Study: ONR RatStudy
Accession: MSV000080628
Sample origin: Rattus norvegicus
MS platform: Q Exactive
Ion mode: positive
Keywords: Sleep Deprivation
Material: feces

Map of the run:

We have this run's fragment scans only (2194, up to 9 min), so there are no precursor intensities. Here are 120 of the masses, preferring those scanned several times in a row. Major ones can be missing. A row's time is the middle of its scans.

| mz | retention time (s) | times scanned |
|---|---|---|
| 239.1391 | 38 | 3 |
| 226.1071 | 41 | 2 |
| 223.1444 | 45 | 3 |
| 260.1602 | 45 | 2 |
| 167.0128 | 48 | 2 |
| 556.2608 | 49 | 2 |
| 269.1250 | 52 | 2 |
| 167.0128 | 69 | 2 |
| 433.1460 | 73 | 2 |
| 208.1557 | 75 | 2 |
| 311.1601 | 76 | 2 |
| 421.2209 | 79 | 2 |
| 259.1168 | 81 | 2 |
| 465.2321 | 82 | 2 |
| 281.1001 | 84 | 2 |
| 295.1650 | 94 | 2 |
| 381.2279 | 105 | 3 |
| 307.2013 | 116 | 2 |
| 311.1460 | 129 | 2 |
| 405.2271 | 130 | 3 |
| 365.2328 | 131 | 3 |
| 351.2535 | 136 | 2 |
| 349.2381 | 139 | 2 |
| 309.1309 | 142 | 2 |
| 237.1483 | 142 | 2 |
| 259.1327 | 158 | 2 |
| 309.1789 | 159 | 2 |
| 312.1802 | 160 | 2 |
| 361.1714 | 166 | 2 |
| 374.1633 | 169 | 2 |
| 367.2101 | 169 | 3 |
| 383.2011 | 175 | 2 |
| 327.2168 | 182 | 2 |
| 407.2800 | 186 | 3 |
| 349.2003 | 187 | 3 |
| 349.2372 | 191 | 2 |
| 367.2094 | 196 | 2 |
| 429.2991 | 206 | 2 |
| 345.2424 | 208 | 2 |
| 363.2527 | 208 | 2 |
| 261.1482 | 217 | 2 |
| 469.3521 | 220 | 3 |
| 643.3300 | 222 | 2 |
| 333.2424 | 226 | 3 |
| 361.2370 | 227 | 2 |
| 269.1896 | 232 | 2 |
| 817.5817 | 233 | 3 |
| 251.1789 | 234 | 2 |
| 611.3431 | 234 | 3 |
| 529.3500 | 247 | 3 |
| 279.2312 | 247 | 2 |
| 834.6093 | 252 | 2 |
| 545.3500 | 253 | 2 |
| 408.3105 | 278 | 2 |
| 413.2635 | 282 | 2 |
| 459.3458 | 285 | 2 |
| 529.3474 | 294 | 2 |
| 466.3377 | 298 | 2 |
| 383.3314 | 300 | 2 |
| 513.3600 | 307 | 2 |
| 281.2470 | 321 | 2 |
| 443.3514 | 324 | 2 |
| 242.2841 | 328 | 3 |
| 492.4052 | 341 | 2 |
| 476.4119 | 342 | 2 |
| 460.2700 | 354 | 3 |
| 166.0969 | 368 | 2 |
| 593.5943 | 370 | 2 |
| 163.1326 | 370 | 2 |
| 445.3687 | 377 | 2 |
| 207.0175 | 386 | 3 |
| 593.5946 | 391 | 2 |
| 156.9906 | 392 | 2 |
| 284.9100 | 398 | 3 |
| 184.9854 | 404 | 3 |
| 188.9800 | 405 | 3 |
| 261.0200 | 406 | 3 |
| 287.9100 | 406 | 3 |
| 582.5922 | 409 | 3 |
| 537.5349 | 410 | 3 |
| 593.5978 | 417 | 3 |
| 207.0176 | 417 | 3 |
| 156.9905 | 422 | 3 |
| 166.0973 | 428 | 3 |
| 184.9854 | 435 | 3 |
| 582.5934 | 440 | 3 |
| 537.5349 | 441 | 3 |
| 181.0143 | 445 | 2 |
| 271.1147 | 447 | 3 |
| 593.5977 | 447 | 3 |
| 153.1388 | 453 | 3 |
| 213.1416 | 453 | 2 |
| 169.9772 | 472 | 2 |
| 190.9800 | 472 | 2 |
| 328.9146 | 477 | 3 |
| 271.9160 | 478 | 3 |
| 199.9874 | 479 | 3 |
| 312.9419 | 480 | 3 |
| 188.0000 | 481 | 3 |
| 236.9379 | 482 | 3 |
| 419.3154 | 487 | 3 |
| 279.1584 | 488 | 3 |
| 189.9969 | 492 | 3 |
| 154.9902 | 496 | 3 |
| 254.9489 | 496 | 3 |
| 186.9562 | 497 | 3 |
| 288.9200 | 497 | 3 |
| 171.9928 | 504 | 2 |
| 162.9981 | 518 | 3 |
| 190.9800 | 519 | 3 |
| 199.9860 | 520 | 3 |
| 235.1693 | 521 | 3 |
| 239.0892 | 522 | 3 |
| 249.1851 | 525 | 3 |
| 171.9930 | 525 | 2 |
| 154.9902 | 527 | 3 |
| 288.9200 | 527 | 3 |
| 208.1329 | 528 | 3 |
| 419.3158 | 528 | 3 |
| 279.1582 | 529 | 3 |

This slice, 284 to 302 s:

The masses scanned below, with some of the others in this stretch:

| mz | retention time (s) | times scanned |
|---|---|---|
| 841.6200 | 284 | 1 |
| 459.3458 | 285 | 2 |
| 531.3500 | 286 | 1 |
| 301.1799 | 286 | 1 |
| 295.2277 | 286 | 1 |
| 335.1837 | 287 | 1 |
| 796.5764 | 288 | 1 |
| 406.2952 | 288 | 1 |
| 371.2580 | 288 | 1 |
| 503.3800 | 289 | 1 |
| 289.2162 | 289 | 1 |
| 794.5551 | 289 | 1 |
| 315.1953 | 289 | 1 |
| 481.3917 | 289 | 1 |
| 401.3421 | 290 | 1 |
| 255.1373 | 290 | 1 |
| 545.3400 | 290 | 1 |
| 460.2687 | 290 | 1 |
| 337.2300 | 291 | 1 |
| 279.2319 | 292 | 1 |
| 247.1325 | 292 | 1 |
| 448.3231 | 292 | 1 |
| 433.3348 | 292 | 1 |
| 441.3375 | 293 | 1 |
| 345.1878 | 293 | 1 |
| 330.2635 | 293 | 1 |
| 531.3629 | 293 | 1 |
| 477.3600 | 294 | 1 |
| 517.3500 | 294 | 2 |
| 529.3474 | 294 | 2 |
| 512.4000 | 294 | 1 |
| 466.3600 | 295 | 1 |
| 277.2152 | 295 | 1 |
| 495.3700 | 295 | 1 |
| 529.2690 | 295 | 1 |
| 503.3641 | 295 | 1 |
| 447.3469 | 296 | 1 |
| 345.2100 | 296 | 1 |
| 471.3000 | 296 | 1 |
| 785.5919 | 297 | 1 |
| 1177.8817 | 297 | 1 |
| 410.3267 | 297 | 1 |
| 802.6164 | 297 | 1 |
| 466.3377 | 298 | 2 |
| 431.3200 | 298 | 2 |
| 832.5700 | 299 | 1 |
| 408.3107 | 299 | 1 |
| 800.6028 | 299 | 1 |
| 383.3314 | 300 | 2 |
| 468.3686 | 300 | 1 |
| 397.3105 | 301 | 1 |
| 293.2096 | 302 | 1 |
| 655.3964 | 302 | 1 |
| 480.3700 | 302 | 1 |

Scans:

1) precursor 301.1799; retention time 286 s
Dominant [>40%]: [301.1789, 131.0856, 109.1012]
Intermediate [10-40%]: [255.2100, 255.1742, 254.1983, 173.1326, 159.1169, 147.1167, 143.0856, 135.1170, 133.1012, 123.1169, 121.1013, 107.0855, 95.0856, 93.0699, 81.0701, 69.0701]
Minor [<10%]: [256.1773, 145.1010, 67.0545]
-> Likely formula C19H24O3 ([M+H]+, ion C19H25O3+). Estimated probability 0.93.
Candidates for C19H24O3 [M+H]+, with the chance of each:
  Angustanoic acid G, CC(=O)c1ccc2c(c1)CCC1C(C)(C(=O)O)CCCC21C (0.49)
  other (0.51)
Annotated peaks:
  67.0545 C5H7+
  69.0701 C5H9+
  81.0701 C6H9+
  93.0699 C7H9+
  95.0856 C7H11+
  107.0855 C8H11+
  109.1012 C8H13+
  123.1169 C9H15+
  131.0856 C10H11+
  133.1012 C10H13+
  135.1170 C10H15+
  143.0856 C11H11+
  145.1010 C11H13+
  147.1167 C11H15+
  159.1169 C12H15+
  173.1326 C13H17+
  255.1742 C18H23O+ (loss of CH2O2)
  301.1789 C19H25O3+ precursor

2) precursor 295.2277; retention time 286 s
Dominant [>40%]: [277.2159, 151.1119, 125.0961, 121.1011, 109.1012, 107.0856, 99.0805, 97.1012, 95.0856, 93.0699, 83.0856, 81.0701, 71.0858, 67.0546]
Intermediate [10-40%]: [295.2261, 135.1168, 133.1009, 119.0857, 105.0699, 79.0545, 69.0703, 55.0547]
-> Best ion formula, uncertain: C18H31O3+. Estimated probability 0.80.
Annotated peaks:
  55.0547 C4H7+
  67.0546 C5H7+
  69.0703 C5H9+
  71.0858 C5H11+
  79.0545 C6H7+
  81.0701 C6H9+
  83.0856 C6H11+
  93.0699 C7H9+
  95.0856 C7H11+
  97.1012 C7H13+
  99.0805 C6H11O+
  105.0699 C8H9+
  107.0856 C8H11+
  109.1012 C8H13+
  119.0857 C9H11+
  125.0961 C8H13O+
  133.1009 C10H13+
  135.1168 C10H15+
  151.1119 C10H15O+
  277.2159 C18H29O2+ (loss of H2O)
  295.2261 C18H31O3+ precursor

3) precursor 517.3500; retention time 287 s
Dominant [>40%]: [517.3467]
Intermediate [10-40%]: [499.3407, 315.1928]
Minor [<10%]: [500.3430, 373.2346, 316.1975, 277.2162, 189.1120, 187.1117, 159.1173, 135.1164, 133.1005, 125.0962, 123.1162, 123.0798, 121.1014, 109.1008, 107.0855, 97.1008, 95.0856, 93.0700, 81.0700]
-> Likely formula C29H50O6 ([M+Na]+, ion C29H50NaO6+). This scan alone may not settle the call. Estimated probability 0.75.
Candidates for C29H50O6 [M+Na]+, with the chance of each:
  28-homobrassinolide, CCC(C(C)C)C(O)C(O)C(C)C1CCC2C3COC(=O)C4CC(O)C(O)CC4(C)C3CCC12C (0.08)
  CC(C(O)C(O)C(C)C(C)(C)C)C1CCC2C3COC(=O)C4CC(O)C(O)CC4(C)C3CCC12C (0.03)
  other (0.89)
Annotated peaks:
  81.0700 C6H9+
  93.0700 C7H9+
  95.0856 C7H11+
  97.1008 C7H13+
  107.0855 C8H11+
  109.1008 C8H13+
  123.0798 C8H11O+
  123.1162 C9H15+
  125.0962 C8H13O+
  133.1005 C10H13+
  135.1164 C10H15+
  159.1173 C12H15+
  187.1117 C13H15O+
  189.1120 C9H17O4+
  277.2162 C18H29O2+
  315.1928 C18H28NaO3+
  373.2346 C21H34NaO4+
  499.3407 C29H48NaO5+ (loss of H2O)
  517.3467 C29H50NaO6+ precursor

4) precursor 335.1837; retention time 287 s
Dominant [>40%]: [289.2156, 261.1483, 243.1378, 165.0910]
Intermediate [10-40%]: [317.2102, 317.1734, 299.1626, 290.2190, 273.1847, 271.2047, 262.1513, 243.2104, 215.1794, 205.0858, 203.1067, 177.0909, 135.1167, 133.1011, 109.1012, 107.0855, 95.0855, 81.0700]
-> Likely formula C19H26O5 ([M+H]+, ion C19H27O5+). Estimated probability 0.87.
Candidates for C19H26O5 [M+H]+, with the chance of each:
  Cc1c(C)c2c(c(C)c1O)CCC(C)(CCC(=O)C(C)C(=O)O)O2 (in silico) (0.14)
  C=C(CC(=O)Oc1c(C)c(C)c2c(c1C)CCC(C)(CC)O2)OO (0.05)
  other (0.81)
Annotated peaks:
  81.0700 C6H9+
  95.0855 C7H11+
  107.0855 C8H11+
  109.1012 C8H13+
  133.1011 C10H13+
  135.1167 C10H15+
  165.0910 C10H13O2+
  177.0909 C11H13O2+
  203.1067 C13H15O2+
  205.0858 C12H13O3+
  215.1794 C16H23+
  243.1378 C16H19O2+ (loss of C3H8O3)
  261.1483 C16H21O3+ (loss of C3H6O2)
  273.1847 C18H25O2+ (loss of CH2O3)
  299.1626 C19H23O3+ (loss of 2 H2O)
  317.1734 C19H25O4+ (loss of H2O)

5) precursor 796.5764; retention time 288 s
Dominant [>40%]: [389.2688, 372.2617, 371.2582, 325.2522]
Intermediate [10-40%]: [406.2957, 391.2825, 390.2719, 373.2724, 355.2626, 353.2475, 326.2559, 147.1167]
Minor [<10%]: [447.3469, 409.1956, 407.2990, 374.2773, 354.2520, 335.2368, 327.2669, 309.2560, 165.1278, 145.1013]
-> Best ion formula, uncertain: C48H78NO8+. Estimated probability 0.61.
Candidates for C48H74O8 [M+NH4]+, with the chance of each:
  CC(CCC(=O)O)C1CCC2C3CCC4CC(OC(=O)CCC(C)C5CCC6C7C(O)CC8CC(O)CCC8(C)C7CC(=O)C56C)CCC4(C)C3CC(=O)C12C (in silico) (0.13)
  other (0.87)
Annotated peaks:
  145.1013 C11H13+
  147.1167 C11H15+
  165.1278 C11H17O+
  309.2560 C23H33+
  325.2522 C23H33O+
  327.2669 C23H35O+
  335.2368 C24H31O+
  353.2475 C24H33O2+
  355.2626 C24H35O2+
  371.2582 C24H35O3+
  373.2724 C24H37O3+
  389.2688 C24H37O4+
  391.2825 C24H39O4+
  406.2957 C24H40NO4+
  407.2990 C21H43O7+
  409.1956 C32H25+
  447.3469 C28H47O4+

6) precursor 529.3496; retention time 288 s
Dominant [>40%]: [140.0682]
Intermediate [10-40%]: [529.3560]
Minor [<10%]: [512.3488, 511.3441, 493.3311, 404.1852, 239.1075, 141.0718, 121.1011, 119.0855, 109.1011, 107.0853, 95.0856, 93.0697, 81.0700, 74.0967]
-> Likely formula C30H50O6 ([M+Na]+, ion C30H50NaO6+). Much of the strong signal is not assigned to this ion.

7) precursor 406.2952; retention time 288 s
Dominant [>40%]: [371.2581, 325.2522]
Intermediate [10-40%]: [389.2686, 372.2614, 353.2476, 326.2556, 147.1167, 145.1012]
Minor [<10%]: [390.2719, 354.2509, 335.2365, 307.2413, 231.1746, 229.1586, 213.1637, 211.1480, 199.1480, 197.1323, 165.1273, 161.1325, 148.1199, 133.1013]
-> Likely formula C24H36O4 ([M+NH4]+, ion C24H40NO4+). Estimated probability 0.98.
Candidates for C24H36O4 [M+NH4]+, with the chance of each:
  3,12-Diketocholanic acid, CC(CCC(=O)O)C1CCC2C3CCC4CC(=O)CCC4(C)C3CC(=O)C12C (0.45)
  3,7-Diketocholanic acid, CC(CCC(=O)O)C1CCC2C3C(=O)CC4CC(=O)CCC4(C)C3CCC12C (0.07)
  other (0.48)
Annotated peaks:
  145.1012 C11H13+
  147.1167 C11H15+
  161.1325 C12H17+
  165.1273 C11H17O+
  199.1480 C15H19+
  213.1637 C16H21+
  307.2413 C23H31+
  325.2522 C23H33O+
  335.2365 C24H31O+
  353.2476 C24H33O2+ (loss of 2 H2O + NH3)
  371.2581 C24H35O3+ (loss of H2O + NH3)
  389.2686 C24H37O4+ (loss of NH3)

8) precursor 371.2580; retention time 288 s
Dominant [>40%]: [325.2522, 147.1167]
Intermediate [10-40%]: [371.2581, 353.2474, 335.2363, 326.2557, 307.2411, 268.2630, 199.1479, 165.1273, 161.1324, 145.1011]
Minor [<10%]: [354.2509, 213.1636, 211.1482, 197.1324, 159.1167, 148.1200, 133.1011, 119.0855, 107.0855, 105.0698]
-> Comes out with scan 7, and together they fit one molecule, C24H36O4, as [M+NH4]+ there and [M+H-H2O]+ here. The ion is then C24H35O3+.
Annotated peaks:
  105.0698 C8H9+
  107.0855 C8H11+
  119.0855 C9H11+
  133.1011 C10H13+
  145.1011 C11H13+
  147.1167 C11H15+
  159.1167 C12H15+
  161.1324 C12H17+
  165.1273 C11H17O+
  197.1324 C15H17+
  199.1479 C15H19+
  211.1482 C16H19+
  213.1636 C16H21+
  307.2411 C23H31+ (loss of CH2O2 + H2O)
  325.2522 C23H33O+ (loss of CH2O2)
  335.2363 C24H31O+ (loss of 2 H2O)
  353.2474 C24H33O2+ (loss of H2O)
  371.2581 C24H35O3+ precursor

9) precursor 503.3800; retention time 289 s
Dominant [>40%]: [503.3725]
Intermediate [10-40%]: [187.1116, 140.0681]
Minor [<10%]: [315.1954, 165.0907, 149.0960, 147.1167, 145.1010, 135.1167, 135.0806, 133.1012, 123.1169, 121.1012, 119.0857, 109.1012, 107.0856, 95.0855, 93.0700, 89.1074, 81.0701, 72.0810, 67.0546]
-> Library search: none. No formula scored well. Low-mass fragments fit 147.1167 C11H15+, 145.1010 C11H13+, 135.1167 C10H15+, 133.1012 C10H13+, 123.1169 C9H15+, 119.0857 C9H11+, 109.1012 C8H13+, 107.0856 C8H11+, 95.0855 C7H11+, 93.0700 C7H9+, 89.1074 C4H13N2+, 81.0701 C6H9+, 72.0810 C4H10N+, 67.0546 C5H7+.

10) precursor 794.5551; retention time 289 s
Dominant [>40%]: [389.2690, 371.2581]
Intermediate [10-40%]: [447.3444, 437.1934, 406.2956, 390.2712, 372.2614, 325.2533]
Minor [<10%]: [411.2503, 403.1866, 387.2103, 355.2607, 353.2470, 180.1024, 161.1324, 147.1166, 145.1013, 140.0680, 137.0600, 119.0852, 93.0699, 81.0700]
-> Comes out with scan 7, and together they fit one molecule, C24H36O4, as [M+NH4]+ there and [2M+NH4]+ here. So this ion is probably C48H76NO8+.
Annotated peaks:
  81.0700 C6H9+
  93.0699 C7H9+
  119.0852 C9H11+
  137.0600 C8H9O2+
  145.1013 C11H13+
  147.1166 C11H15+
  161.1324 C12H17+
  180.1024 C10H14NO2+
  325.2533 C23H33O+
  353.2470 C24H33O2+
  355.2607 C24H35O2+
  371.2581 C24H35O3+
  387.2103 C30H27+
  389.2690 C24H37O4+
  406.2956 C24H40NO4+
  411.2503 C26H35O4+
  437.1934 C26H29O6+
  447.3444 C28H47O4+

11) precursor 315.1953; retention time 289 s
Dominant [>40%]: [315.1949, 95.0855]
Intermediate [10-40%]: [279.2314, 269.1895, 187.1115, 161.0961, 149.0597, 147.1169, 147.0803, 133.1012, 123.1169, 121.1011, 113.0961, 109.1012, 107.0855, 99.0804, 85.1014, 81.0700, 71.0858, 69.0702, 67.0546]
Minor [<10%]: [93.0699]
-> Likely formula C20H26O3 ([M+H]+, ion C20H27O3+). Estimated probability 0.85.
Candidates for C20H26O3 [M+H]+, with the chance of each:
  CC(C)c1ccc2c(c1)C(=O)CC1C(C)(C(=O)O)CCCC21C (0.19)
  CC(C)c1ccc2c(c1)C(=O)CC1C(C)(OC=O)CCCC21C (0.11)
  CC(C)c1ccc2c(c1)CC(=O)C1C(C)(C(=O)O)CCCC21C (0.04)
  CC(C)c1ccc2c(c1)C(=O)CC1(C)C(C(=O)O)CCCC21C (0.03)
  other (0.63)
Annotated peaks:
  67.0546 C5H7+
  69.0702 C5H9+
  71.0858 C5H11+
  81.0700 C6H9+
  85.1014 C6H13+
  93.0699 C7H9+
  95.0855 C7H11+
  99.0804 C6H11O+
  107.0855 C8H11+
  109.1012 C8H13+
  113.0961 C7H13O+
  123.1169 C9H15+
  133.1012 C10H13+
  147.0803 C10H11O+
  147.1169 C11H15+
  149.0597 C9H9O2+
  161.0961 C11H13O+
  187.1115 C13H15O+
  269.1895 C19H25O+ (loss of CH2O2)
  315.1949 C20H27O3+ precursor

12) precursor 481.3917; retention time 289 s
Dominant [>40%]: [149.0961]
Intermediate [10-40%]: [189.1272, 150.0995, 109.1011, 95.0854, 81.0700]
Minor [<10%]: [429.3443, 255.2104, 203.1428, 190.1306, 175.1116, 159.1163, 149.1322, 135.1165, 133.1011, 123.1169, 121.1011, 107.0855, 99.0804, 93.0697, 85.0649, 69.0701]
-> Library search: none. Tentative formulas, best first: C29H53O5+ 0.11. Low-mass fragments fit 149.1322 C11H17+, 123.1169 C9H15+, 109.1011 C8H13+, 107.0855 C8H11+, 95.0854 C7H11+, 81.0700 C6H9+.

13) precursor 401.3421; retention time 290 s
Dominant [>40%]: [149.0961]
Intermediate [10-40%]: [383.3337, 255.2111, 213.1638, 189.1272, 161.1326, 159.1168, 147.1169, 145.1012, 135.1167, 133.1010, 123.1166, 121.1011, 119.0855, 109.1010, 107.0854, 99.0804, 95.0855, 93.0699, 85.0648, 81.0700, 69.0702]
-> Likely formula C27H44O2 ([M+H]+, ion C27H45O2+). This scan alone may not settle the call. Estimated probability 0.79.
Annotated peaks:
  69.0702 C5H9+
  81.0700 C6H9+
  85.0648 C5H9O+
  93.0699 C7H9+
  95.0855 C7H11+
  99.0804 C6H11O+
  107.0854 C8H11+
  109.1010 C8H13+
  119.0855 C9H11+
  123.1166 C9H15+
  133.1010 C10H13+
  135.1167 C10H15+
  145.1012 C11H13+
  147.1169 C11H15+
  149.0961 C10H13O+
  159.1168 C12H15+
  161.1326 C12H17+
  189.1272 C13H17O+
  213.1638 C16H21+
  255.2111 C19H27+

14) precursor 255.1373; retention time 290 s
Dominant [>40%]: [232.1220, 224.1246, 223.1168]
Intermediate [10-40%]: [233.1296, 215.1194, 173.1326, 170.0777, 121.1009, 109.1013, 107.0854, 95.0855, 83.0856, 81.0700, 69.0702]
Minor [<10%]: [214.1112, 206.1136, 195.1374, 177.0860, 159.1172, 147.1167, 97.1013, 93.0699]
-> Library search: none. No formula scored well. Low-mass fragments fit 173.1326 C13H17+, 159.1172 C12H15+, 147.1167 C11H15+, 109.1013 C8H13+, 107.0854 C8H11+, 97.1013 C7H13+, 95.0855 C7H11+, 93.0699 C7H9+, 83.0856 C6H11+, 81.0700 C6H9+, 69.0702 C5H9+.

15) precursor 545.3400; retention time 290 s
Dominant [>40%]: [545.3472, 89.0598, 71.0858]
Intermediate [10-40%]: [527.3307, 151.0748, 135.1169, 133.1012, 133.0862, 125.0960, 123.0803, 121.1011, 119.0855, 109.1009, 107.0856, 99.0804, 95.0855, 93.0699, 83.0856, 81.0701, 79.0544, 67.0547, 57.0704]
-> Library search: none. Tentative formulas, best first: C27H49N2O9+ 0.13. Precursor loses H2O to 527.3307. Low-mass fragments fit 135.1169 C10H15+, 133.1012 C10H13+, 119.0855 C9H11+, 109.1009 C8H13+, 107.0856 C8H11+, 95.0855 C7H11+, 93.0699 C7H9+, 89.0598 C4H9O2+, 83.0856 C6H11+, 81.0701 C6H9+, 79.0544 C6H7+, 71.0858 C5H11+, 67.0547 C5H7+, 57.0704 C4H9+.

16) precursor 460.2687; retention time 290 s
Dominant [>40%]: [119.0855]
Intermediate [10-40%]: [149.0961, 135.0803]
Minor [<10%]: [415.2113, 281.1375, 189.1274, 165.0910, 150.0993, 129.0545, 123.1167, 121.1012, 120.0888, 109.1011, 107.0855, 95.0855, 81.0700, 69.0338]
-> Likely formula C26H34O6 ([M+NH4]+, ion C26H38NO6+). Estimated probability 0.72.
Annotated peaks:
  107.0855 C8H11+
  109.1011 C8H13+
  119.0855 C9H11+
  135.0803 C9H11O+
  149.0961 C10H13O+

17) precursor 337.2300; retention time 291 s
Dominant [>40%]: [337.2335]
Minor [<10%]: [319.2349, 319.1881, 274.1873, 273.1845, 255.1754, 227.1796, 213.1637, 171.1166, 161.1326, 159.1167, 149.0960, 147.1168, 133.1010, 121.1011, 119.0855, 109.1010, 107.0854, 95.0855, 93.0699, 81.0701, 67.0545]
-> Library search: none. No formula scored well. Low-mass fragments fit 161.1326 C12H17+, 159.1167 C12H15+, 147.1168 C11H15+, 133.1010 C10H13+, 119.0855 C9H11+, 109.1010 C8H13+, 107.0854 C8H11+, 95.0855 C7H11+, 93.0699 C7H9+, 81.0701 C6H9+, 67.0545 C5H7+.

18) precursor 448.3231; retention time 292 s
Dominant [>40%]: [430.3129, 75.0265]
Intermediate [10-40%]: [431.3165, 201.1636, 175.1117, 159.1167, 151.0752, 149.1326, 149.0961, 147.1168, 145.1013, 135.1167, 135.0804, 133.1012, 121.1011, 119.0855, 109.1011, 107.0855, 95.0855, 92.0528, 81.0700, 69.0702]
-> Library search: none. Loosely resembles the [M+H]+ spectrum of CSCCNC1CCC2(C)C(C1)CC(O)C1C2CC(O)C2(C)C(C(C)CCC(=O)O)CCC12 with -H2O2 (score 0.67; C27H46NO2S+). No formula scored well. Precursor loses H2O to 430.3129. Low-mass fragments fit 159.1167 C12H15+, 149.1326 C11H17+, 147.1168 C11H15+, 145.1013 C11H13+, 135.1167 C10H15+, 133.1012 C10H13+, 119.0855 C9H11+, 109.1011 C8H13+, 107.0855 C8H11+, 95.0855 C7H11+, 81.0700 C6H9+, 69.0702 C5H9+.

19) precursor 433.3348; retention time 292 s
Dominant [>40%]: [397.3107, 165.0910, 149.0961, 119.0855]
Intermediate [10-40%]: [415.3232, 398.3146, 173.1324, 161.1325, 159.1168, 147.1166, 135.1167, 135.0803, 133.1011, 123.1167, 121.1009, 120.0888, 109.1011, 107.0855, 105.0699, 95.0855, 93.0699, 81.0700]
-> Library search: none. Tentative formulas, best first: C24H49O4S+ 0.42. Precursor loses H2O to 415.3232. Low-mass fragments fit 173.1324 C13H17+, 161.1325 C12H17+, 159.1168 C12H15+, 147.1166 C11H15+, 135.1167 C10H15+, 133.1011 C10H13+, 123.1167 C9H15+, 119.0855 C9H11+, 109.1011 C8H13+, 107.0855 C8H11+, 105.0699 C8H9+, 95.0855 C7H11+, 93.0699 C7H9+, 81.0700 C6H9+.

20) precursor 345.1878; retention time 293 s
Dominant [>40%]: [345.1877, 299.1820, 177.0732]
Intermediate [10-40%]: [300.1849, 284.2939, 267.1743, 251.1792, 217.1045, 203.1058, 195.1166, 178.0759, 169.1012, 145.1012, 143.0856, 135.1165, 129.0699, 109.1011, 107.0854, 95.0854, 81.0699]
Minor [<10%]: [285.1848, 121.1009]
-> Likely formula C21H28O2S ([M+H]+, ion C21H29O2S+). Estimated probability 0.74.
Annotated peaks:
  81.0699 C6H9+
  95.0854 C7H11+
  107.0854 C8H11+
  109.1011 C8H13+
  129.0699 C10H9+
  135.1165 C10H15+
  143.0856 C11H11+
  145.1012 C11H13+
  169.1012 C13H13+
  177.0732 C11H13S+
  195.1166 C15H15+
  203.1058 C13H15O2+
  217.1045 C14H17S+
  251.1792 C19H23+ (loss of C2H6O2S)
  267.1743 C19H23O+ (loss of C2H6OS)
  285.1848 C19H25O2+ (loss of C2H4S)
  299.1820 C20H27S+ (loss of CH2O2)
  345.1877 C21H29O2S+ precursor

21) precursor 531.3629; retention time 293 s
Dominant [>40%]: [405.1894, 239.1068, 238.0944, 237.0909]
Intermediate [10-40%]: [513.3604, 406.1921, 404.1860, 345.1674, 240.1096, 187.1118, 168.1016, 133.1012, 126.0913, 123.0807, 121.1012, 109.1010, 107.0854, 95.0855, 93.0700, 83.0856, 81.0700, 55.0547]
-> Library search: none. No formula scored well. Low-mass fragments fit 133.1012 C10H13+, 109.1010 C8H13+, 107.0854 C8H11+, 95.0855 C7H11+, 93.0700 C7H9+, 83.0856 C6H11+, 81.0700 C6H9+, 55.0547 C4H7+.

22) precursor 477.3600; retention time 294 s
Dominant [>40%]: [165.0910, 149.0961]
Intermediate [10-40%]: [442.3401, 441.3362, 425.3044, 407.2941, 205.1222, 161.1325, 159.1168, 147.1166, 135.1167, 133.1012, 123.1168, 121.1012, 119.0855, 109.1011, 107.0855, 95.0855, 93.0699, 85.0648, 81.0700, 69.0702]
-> Best ion formula, uncertain: C29H49O5+. This ion alone may not settle the call. Estimated probability 0.81.
Annotated peaks:
  69.0702 C5H9+
  81.0700 C6H9+
  85.0648 C5H9O+
  93.0699 C7H9+
  95.0855 C7H11+
  107.0855 C8H11+
  109.1011 C8H13+
  119.0855 C9H11+
  123.1168 C9H15+
  133.1012 C10H13+
  135.1167 C10H15+
  147.1166 C11H15+
  149.0961 C10H13O+
  159.1168 C12H15+
  161.1325 C12H17+
  165.0910 C10H13O2+
  205.1222 C13H17O2+
  407.2941 C28H39O2+
  425.3044 C28H41O3+
  441.3362 C29H45O3+ (loss of 2 H2O)

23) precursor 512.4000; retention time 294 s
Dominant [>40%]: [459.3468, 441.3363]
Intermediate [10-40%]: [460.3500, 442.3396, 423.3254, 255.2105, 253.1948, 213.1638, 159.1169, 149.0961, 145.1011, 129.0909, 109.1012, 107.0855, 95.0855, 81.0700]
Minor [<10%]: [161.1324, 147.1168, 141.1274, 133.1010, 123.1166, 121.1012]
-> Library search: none. No formula scored well. Low-mass fragments fit 161.1324 C12H17+, 159.1169 C12H15+, 147.1168 C11H15+, 145.1011 C11H13+, 133.1010 C10H13+, 123.1166 C9H15+, 109.1012 C8H13+, 107.0855 C8H11+, 95.0855 C7H11+, 81.0700 C6H9+.

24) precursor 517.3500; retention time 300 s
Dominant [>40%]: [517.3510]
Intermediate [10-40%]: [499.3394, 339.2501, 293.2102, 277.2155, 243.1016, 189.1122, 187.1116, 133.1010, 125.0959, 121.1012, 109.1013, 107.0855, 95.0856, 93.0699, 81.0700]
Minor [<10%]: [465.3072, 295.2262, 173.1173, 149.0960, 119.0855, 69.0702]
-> Likely formula C31H48O6 ([M+H]+, ion C31H49O6+). This scan alone may not settle the call. Estimated probability 0.75.
Candidates for C31H48O6 [M+H]+, with the chance of each:
  CC1(C)CCC2(COC(=O)O)CCC3(C)C(=CCC4C5(C)CC(O)C(O)C(C)(C)C5CCC43C)C2C1=O (0.05)
  Fusidic acid, CC(=O)OC1CC2(C)C(CC(O)C3C4(C)CCC(O)C(C)C4CCC32C)C1=C(CCC=C(C)C)C(=O)O (0.04)
  COC(=O)C12CCC(C)(C(=O)O)CC1C1=CCC3C4(C)CC(O)C(O)C(C)(C)C4CCC3(C)C1(C)CC2 (0.04)
  CC1C(O)CC2(C)C(CCC3(C)C2CC=C2C4C(O)C(C)(C)CCC4(C(=O)O)CCC23C)C1(C)C(=O)O (0.03)
  other (0.84)
Annotated peaks:
  69.0702 C5H9+
  81.0700 C6H9+
  93.0699 C7H9+
  95.0856 C7H11+
  107.0855 C8H11+
  109.1013 C8H13+
  119.0855 C9H11+
  125.0959 C8H13O+
  133.1010 C10H13+
  149.0960 C10H13O+
  173.1173 C9H17O3+
  187.1116 C13H15O+
  189.1122 C9H17O4+
  243.1016 C15H15O3+
  277.2155 C18H29O2+
  293.2102 C18H29O3+
  295.2262 C18H31O3+
  499.3394 C31H47O5+ (loss of H2O)
  517.3510 C31H49O6+ precursor

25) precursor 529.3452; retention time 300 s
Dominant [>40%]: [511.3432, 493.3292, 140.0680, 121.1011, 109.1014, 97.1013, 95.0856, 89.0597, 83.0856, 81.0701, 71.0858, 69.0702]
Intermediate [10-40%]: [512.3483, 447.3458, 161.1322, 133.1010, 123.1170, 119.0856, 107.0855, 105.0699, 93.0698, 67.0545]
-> Likely formula C30H50O6 ([M+Na]+, ion C30H50NaO6+). Estimated probability 0.94.
Candidates for C30H50O6 [M+Na]+, with the chance of each:
  CC(=CC1C(C(C)=CCC(O)CC(O)C(C)CC(C)C)C(C)=CC2(C)C(O)CC(O)C(C)C12)C(=O)O (in silico) (0.05)
  Levantilide B, CCC(=O)CCCC1OC(=O)C=CC=CCC(O)CC(O)C(C)C(O)C(C)CC(C)=CC(C)CC1C (0.03)
  CC(=CC1C(C(C)=CCC(O)CC(O)C(C)CC(C)C)C(C)=CC2(C)C(O)C(O)CC(C)C12)C(=O)O (in silico) (0.03)
  other (0.89)
Annotated peaks:
  67.0545 C5H7+
  69.0702 C5H9+
  71.0858 C5H11+
  81.0701 C6H9+
  83.0856 C6H11+
  93.0698 C7H9+
  95.0856 C7H11+
  97.1013 C7H13+
  105.0699 C8H9+
  107.0855 C8H11+
  109.1014 C8H13+
  119.0856 C9H11+
  123.1170 C9H15+
  133.1010 C10H13+
  161.1322 C12H17+

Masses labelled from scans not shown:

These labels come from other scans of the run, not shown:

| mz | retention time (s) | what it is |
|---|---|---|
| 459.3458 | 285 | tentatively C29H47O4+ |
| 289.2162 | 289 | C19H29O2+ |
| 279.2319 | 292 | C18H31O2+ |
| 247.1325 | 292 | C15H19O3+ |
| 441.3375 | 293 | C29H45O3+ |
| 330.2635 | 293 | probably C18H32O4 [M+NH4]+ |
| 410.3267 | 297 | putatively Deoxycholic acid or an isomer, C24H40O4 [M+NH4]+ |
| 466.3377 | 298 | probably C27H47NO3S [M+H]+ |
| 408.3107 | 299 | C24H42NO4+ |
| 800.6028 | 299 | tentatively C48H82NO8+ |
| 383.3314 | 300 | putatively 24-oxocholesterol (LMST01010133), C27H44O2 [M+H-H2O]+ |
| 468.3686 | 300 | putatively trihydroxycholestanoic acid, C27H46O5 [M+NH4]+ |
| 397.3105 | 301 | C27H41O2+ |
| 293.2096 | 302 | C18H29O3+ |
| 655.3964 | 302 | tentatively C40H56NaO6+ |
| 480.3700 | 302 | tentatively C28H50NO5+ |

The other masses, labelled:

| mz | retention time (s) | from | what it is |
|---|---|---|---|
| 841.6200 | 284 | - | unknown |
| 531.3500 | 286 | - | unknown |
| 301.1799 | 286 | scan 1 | probably C19H24O3 [M+H]+ |
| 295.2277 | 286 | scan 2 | tentatively C18H31O3+ |
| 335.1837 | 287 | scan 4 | probably C19H26O5 [M+H]+ |
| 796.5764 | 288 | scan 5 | tentatively C48H78NO8+ |
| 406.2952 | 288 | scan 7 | probably C24H36O4 [M+NH4]+ |
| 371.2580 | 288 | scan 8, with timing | probably [M+H-H2O]+ of the molecule that gives 406.2952 (C24H36O4) |
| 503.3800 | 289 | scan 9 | unknown |
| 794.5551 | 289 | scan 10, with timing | probably [2M+NH4]+ of the molecule that gives 406.2952 (C24H36O4) |
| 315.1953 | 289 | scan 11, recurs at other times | probably C20H26O3 [M+H]+ (perhaps background, or a peak's tail) |
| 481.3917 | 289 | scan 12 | unknown |
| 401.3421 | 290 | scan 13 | probably C27H44O2 [M+H]+ |
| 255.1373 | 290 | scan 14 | unknown |
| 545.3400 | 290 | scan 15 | unknown |
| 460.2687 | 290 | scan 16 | probably C26H34O6 [M+NH4]+ |
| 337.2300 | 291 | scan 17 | unknown |
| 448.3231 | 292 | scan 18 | unknown |
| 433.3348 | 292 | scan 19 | unknown |
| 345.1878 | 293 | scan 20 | probably C21H28O2S [M+H]+ |
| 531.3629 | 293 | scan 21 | unknown |
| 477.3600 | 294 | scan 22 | tentatively C29H49O5+ |
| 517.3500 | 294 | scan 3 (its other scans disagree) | probably C29H50O6 [M+Na]+ |
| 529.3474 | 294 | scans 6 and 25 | probably C30H50O6 [M+Na]+ (the spectrum may be mixed) |
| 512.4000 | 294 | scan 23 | unknown |
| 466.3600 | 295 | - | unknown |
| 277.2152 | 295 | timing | probably [M+H-2H2O]+ of the molecule that gives 330.2635 (C18H32O4) |
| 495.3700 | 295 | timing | probably [M+H]+ of the molecule that gives 517.3500 (C29H50O6) |
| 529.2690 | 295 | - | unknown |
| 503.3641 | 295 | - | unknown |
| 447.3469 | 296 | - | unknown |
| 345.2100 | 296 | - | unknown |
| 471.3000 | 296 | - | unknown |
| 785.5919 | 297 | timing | probably [2M+H]+ of the molecule that gives 410.3267 (putatively Deoxycholic acid or an isomer) |
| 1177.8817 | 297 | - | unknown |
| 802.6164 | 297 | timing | probably [2M+NH4]+ of the molecule that gives 410.3267 (putatively Deoxycholic acid or an isomer) |
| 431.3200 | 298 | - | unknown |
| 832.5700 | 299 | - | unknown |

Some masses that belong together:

- At 288 s, 3 masses probably come from one molecule, C24H36O4: 406.2952 [M+NH4]+, 371.2580 [M+H-H2O]+ and 794.5551 [2M+NH4]+.
- At 293 s, 2 masses probably come from one molecule, C18H32O4: 330.2635 [M+NH4]+ and 277.2152 [M+H-2H2O]+.
- At 294 s, 2 masses probably come from one molecule, C29H50O6: 517.3500 [M+Na]+ and 495.3700 [M+H]+.
- At 297 s, 3 masses probably come from one molecule, putatively Deoxycholic acid or an isomer (C24H40O4): 410.3267 [M+NH4]+, 785.5919 [2M+H]+ and 802.6164 [2M+NH4]+.